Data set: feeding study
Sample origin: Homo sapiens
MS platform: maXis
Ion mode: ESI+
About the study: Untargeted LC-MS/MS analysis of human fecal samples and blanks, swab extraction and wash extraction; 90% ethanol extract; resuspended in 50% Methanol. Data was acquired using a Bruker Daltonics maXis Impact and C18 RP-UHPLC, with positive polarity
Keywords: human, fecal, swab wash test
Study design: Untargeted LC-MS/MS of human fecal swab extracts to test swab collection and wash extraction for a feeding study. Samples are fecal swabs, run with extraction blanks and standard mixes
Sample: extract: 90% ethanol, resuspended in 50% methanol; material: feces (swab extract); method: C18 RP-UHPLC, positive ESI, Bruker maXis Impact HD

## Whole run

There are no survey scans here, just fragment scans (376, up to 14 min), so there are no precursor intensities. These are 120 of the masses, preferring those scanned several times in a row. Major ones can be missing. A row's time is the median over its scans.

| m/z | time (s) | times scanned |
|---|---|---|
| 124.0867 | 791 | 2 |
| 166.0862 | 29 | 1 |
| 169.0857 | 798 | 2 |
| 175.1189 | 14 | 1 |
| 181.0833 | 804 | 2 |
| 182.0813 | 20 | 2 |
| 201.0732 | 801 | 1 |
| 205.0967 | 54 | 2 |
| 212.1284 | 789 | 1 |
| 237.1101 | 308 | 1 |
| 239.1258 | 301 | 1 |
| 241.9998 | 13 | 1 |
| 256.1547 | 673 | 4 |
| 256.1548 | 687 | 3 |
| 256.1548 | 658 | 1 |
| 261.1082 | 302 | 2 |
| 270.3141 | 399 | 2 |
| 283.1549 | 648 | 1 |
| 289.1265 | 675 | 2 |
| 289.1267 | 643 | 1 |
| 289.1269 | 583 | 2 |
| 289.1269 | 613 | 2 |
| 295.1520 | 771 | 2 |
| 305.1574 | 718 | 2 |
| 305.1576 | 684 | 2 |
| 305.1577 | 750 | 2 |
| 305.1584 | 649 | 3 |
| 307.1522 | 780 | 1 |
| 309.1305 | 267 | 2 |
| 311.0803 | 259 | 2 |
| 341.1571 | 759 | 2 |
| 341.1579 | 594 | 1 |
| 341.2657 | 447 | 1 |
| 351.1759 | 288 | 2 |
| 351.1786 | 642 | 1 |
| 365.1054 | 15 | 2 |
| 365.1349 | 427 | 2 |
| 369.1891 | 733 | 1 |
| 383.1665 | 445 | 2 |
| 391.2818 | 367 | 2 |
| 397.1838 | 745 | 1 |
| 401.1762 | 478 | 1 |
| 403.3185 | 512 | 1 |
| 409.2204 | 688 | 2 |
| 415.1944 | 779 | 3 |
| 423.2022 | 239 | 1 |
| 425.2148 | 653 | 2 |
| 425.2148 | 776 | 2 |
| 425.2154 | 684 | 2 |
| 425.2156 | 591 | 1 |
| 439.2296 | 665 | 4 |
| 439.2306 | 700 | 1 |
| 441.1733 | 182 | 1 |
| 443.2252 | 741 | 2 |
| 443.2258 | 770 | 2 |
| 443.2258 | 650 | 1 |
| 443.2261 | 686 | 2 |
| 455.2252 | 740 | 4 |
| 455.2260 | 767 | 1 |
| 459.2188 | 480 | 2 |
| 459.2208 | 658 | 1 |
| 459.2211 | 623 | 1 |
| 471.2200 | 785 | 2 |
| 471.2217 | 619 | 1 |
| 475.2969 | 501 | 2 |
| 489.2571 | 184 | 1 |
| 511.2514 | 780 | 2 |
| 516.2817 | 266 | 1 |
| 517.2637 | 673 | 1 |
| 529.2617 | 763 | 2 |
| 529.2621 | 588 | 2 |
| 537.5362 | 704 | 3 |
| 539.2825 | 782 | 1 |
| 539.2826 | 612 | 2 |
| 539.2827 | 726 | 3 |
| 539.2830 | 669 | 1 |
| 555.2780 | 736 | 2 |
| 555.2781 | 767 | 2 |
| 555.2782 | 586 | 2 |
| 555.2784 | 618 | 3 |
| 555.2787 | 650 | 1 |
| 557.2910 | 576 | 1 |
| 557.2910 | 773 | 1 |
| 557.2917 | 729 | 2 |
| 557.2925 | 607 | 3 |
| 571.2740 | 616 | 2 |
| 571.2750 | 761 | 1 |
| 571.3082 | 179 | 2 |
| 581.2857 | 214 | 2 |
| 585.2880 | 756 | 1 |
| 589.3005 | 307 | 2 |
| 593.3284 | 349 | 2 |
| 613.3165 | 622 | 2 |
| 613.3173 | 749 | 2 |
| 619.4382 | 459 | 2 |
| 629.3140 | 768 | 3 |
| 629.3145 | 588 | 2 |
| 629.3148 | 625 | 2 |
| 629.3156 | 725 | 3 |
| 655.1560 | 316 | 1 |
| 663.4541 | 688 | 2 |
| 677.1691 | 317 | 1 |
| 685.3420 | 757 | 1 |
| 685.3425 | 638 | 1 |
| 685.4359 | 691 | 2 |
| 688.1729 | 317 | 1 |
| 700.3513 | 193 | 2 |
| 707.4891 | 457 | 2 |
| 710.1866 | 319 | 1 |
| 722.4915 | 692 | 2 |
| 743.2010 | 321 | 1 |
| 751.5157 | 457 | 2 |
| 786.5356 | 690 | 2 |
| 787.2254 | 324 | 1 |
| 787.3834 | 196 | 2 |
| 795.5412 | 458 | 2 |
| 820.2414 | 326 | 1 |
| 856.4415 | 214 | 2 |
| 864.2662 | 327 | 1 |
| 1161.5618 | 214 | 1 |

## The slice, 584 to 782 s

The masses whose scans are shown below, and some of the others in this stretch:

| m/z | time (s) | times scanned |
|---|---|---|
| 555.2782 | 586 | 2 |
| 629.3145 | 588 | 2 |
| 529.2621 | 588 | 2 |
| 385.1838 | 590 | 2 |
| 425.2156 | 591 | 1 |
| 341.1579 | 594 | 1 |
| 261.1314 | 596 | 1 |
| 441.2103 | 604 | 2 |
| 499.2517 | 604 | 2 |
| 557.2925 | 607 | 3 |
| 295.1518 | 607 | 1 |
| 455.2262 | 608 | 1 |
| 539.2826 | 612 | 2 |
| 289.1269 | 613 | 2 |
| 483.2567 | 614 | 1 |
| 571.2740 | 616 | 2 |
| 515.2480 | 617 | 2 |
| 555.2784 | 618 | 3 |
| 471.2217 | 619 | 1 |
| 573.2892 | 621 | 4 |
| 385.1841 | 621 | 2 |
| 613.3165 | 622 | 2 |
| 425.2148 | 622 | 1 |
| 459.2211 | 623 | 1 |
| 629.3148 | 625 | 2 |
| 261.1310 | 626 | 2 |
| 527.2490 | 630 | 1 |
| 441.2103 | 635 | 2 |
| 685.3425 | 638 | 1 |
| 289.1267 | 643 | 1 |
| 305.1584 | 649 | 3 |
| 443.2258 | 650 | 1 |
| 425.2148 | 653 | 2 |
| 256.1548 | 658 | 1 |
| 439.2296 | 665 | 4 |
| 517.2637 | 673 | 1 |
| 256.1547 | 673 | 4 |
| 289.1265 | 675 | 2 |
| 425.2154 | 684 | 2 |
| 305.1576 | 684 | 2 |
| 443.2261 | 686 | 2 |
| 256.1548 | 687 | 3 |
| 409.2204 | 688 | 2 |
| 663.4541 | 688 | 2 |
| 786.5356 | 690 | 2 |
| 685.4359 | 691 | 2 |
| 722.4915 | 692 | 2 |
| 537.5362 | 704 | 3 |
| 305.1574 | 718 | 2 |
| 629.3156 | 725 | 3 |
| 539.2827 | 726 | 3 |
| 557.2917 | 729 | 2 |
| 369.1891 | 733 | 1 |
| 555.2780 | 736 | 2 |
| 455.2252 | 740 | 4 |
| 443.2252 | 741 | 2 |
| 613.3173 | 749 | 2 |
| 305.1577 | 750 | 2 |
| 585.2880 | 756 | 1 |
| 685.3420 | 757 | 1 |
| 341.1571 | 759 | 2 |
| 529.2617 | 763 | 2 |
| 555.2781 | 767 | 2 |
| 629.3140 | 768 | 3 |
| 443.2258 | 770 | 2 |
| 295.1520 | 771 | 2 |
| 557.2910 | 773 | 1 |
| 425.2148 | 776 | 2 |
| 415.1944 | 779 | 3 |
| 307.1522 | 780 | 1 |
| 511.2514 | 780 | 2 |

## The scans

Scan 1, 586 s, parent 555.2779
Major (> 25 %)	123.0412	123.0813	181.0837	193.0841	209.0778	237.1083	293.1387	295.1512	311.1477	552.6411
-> Tentative formulas, best first: C26H44NaO11+, score 0.10.

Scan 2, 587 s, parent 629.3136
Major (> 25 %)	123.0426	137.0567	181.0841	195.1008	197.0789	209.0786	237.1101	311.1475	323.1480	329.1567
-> Tentative formulas, best first: C29H50NaO13+, score 0.10.

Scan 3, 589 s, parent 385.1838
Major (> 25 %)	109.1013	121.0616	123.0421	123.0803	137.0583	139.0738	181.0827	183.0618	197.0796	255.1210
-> By mass alone: 109.1013 C8H13+.

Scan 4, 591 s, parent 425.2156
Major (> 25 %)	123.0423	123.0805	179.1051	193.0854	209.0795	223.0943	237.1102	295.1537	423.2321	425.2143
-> Likely formula C20H34O8 ([M+Na]+, ion C20H34NaO8+).

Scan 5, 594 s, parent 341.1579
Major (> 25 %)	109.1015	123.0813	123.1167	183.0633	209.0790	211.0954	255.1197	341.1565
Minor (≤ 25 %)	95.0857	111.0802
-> Likely formula C15H26O7 ([M+Na]+, ion C15H26NaO7+). This scan alone may not settle the call.
Fragment ions: 95.0857: C7H11+; 109.1015: C8H13+; 111.0802: C7H11O+; 123.1167: C9H15+; 341.1565: C15H26NaO7+ (precursor)

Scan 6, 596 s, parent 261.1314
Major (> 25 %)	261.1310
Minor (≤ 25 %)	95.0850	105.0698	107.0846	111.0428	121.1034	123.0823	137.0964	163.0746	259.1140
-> By mass alone: 105.0698 C8H9+. Tentative formulas, best first: C12H21O6+, score 0.17.

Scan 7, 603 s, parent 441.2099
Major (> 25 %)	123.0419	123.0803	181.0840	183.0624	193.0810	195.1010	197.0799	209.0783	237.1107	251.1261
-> Likely formula C20H34O9 ([M+Na]+, ion C20H34NaO9+).

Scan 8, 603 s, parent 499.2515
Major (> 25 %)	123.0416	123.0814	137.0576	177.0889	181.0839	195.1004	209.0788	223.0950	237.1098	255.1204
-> Tentative formulas, best first: C23H40NaO10+, score 0.13.

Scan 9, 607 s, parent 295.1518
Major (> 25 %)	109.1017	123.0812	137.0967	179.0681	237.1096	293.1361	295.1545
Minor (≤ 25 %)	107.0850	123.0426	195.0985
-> Best ion formula, uncertain: C14H24NaO5+. This scan alone may not settle the call.
Fragment ions: 107.0850: C8H11+; 109.1017: C8H13+; 137.0967: C9H13O+

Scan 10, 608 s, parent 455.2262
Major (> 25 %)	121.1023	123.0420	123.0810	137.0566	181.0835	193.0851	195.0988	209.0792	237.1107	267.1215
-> Best ion formula, uncertain: C21H36NaO9+. This scan alone may not settle the call.
Fragment ions: 121.1023: C9H13+

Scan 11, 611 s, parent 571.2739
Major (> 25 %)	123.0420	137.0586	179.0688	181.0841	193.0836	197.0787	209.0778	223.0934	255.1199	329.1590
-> Tentative formulas, best first: C28H43O12+, score 0.22.

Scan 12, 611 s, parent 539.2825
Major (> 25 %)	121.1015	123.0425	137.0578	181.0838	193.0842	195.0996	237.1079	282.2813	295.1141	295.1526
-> Best ion formula, uncertain: C26H44NaO10+. This spectrum alone may not be enough to confirm it.
Fragment ions: 121.1015: C9H13+

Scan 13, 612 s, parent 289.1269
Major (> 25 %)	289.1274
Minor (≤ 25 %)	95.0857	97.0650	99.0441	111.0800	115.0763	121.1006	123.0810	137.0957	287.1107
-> By mass alone: 115.0763 C6H11O2+, 95.0857 C7H11+.

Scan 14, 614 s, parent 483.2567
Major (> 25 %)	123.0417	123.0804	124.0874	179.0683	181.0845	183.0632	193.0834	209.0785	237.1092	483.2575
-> Tentative formulas, best first: C23H40NaO9+, score 0.15.

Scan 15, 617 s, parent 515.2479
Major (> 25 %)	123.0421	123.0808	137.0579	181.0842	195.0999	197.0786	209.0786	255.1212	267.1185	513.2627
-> Unassigned.

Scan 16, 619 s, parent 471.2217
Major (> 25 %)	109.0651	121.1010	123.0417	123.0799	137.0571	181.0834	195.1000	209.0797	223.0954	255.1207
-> Likely formula C21H36O10 ([M+Na]+, ion C21H36NaO10+). This scan alone may not settle the call.
Fragment ions: 109.0651: C7H9O+; 121.1010: C9H13+

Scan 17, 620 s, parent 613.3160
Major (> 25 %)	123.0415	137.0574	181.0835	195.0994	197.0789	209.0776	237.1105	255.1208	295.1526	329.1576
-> Unassigned.

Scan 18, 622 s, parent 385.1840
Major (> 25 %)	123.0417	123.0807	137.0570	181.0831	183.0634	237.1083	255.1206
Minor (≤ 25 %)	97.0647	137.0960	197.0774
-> Tentative formulas, best first: C17H30NaO8+, score 0.09.

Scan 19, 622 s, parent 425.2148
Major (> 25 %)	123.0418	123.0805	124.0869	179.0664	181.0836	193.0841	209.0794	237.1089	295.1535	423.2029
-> Likely formula C20H34O8 ([M+Na]+, ion C20H34NaO8+).

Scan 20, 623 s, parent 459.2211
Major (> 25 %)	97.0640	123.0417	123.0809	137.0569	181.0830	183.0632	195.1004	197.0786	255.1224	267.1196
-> Tentative formulas, best first: C20H36NaO10+, score 0.12.

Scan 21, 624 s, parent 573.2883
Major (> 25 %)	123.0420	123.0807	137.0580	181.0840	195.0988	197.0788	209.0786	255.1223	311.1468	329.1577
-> Tentative formulas, best first: C28H45O12+, score 0.19.

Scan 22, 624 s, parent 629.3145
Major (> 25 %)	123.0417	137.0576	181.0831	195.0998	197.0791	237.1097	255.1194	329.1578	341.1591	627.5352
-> Tentative formulas, best first: C29H50NaO13+, score 0.10.

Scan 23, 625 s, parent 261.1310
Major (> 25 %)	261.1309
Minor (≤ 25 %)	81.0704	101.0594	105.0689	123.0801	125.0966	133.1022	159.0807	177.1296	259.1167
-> Tentative formulas, best first: C16H21OS+, score 0.55; C12H21O6+, score 0.19. Under C16H21OS+: peaks explained: 159.0807 C11H11O+, 133.1022 C10H13+, 125.0966 C8H13O+, 105.0689 C8H9+, 81.0704 C6H9+.

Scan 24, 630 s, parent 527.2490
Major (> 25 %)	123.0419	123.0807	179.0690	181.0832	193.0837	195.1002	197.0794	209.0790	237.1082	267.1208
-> No confident match or formula.

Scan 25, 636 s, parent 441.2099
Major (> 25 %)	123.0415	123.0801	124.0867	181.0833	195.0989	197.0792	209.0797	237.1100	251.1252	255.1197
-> Best ion formula, uncertain: C20H34NaO9+. This scan alone may not settle the call.

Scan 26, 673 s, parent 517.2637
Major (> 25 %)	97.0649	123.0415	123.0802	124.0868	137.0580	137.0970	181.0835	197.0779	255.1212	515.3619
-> By mass alone: 137.0970 C9H13O+.

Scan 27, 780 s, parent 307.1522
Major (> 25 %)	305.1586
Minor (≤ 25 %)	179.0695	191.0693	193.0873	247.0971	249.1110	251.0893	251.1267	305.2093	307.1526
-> Best ion formula, uncertain: C15H24NaO5+. This spectrum alone may not be enough to confirm it. Some main peaks are unassigned, so the spectrum may be mixed.

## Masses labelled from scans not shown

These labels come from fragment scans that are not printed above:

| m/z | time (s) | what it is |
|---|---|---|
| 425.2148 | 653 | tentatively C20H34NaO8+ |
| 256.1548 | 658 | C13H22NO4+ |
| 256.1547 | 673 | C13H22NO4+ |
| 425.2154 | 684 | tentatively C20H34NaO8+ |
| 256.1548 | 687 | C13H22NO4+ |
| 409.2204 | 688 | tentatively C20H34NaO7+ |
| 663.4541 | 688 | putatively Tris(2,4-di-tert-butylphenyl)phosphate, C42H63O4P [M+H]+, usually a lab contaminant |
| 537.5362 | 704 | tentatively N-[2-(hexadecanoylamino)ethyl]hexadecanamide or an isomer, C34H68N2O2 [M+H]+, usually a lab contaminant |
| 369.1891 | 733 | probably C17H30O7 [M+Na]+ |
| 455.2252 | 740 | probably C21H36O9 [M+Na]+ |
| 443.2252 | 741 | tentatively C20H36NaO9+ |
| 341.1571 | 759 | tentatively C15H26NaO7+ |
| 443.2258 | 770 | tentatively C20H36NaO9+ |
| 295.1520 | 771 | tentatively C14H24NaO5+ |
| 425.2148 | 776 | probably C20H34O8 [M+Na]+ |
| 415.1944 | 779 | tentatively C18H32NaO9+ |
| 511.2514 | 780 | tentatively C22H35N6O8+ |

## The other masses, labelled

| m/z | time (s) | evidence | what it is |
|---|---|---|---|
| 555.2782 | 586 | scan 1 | unassigned |
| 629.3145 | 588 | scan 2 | unassigned |
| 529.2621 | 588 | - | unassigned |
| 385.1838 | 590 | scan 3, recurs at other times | unassigned (perhaps background, or a peak's tail) |
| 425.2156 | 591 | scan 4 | probably C20H34O8 [M+Na]+ |
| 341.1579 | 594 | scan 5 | probably C15H26O7 [M+Na]+ |
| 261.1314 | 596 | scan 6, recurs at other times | unassigned (perhaps background, or a peak's tail) |
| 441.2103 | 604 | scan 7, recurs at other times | probably C20H34O9 [M+Na]+ (perhaps background, or a peak's tail) |
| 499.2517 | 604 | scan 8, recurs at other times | unassigned (perhaps background, or a peak's tail) |
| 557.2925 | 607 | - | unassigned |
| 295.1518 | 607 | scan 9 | tentatively C14H24NaO5+ |
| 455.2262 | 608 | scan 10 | tentatively C21H36NaO9+ |
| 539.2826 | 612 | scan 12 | tentatively C26H44NaO10+ |
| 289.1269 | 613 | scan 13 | unassigned |
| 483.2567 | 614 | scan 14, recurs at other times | unassigned (perhaps background, or a peak's tail) |
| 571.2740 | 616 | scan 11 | unassigned |
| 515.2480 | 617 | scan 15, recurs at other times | unassigned (perhaps background, or a peak's tail) |
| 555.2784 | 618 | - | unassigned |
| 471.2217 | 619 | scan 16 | probably C21H36O10 [M+Na]+ |
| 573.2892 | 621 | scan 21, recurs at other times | unassigned (perhaps background, or a peak's tail) |
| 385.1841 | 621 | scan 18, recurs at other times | unassigned (perhaps background, or a peak's tail) |
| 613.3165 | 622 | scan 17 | unassigned |
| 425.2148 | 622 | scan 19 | probably C20H34O8 [M+Na]+ |
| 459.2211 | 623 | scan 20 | unassigned |
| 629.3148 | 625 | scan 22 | unassigned |
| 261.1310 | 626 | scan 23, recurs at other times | unassigned (perhaps background, or a peak's tail) |
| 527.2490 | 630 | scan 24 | unassigned |
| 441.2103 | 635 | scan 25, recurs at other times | tentatively C20H34NaO9+ (perhaps background, or a peak's tail) |
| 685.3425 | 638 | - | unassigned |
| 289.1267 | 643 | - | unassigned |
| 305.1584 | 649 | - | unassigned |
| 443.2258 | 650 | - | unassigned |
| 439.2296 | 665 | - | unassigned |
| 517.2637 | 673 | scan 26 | unassigned |
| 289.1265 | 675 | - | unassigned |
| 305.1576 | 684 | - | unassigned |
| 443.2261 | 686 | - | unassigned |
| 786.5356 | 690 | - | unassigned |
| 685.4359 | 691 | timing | probably [M+Na]+ of the molecule that gives 663.4541 (putatively Tris(2,4-di-tert-butylphenyl)phosphate), usually a lab contaminant |
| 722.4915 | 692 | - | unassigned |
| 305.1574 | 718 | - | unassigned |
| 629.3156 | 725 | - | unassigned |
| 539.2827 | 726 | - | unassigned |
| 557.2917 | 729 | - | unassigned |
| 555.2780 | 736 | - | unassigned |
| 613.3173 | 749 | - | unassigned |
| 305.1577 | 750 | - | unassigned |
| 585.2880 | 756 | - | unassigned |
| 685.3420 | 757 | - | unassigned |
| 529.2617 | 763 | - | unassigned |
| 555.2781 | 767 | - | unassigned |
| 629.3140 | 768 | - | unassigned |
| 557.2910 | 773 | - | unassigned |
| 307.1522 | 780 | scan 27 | tentatively C15H24NaO5+ (the spectrum may be mixed) |

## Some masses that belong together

- At 688 s, 2 masses probably come from one molecule, putatively Tris(2,4-di-tert-butylphenyl)phosphate (C42H63O4P), usually a lab contaminant: 663.4541 [M+H]+ and 685.4359 [M+Na]+.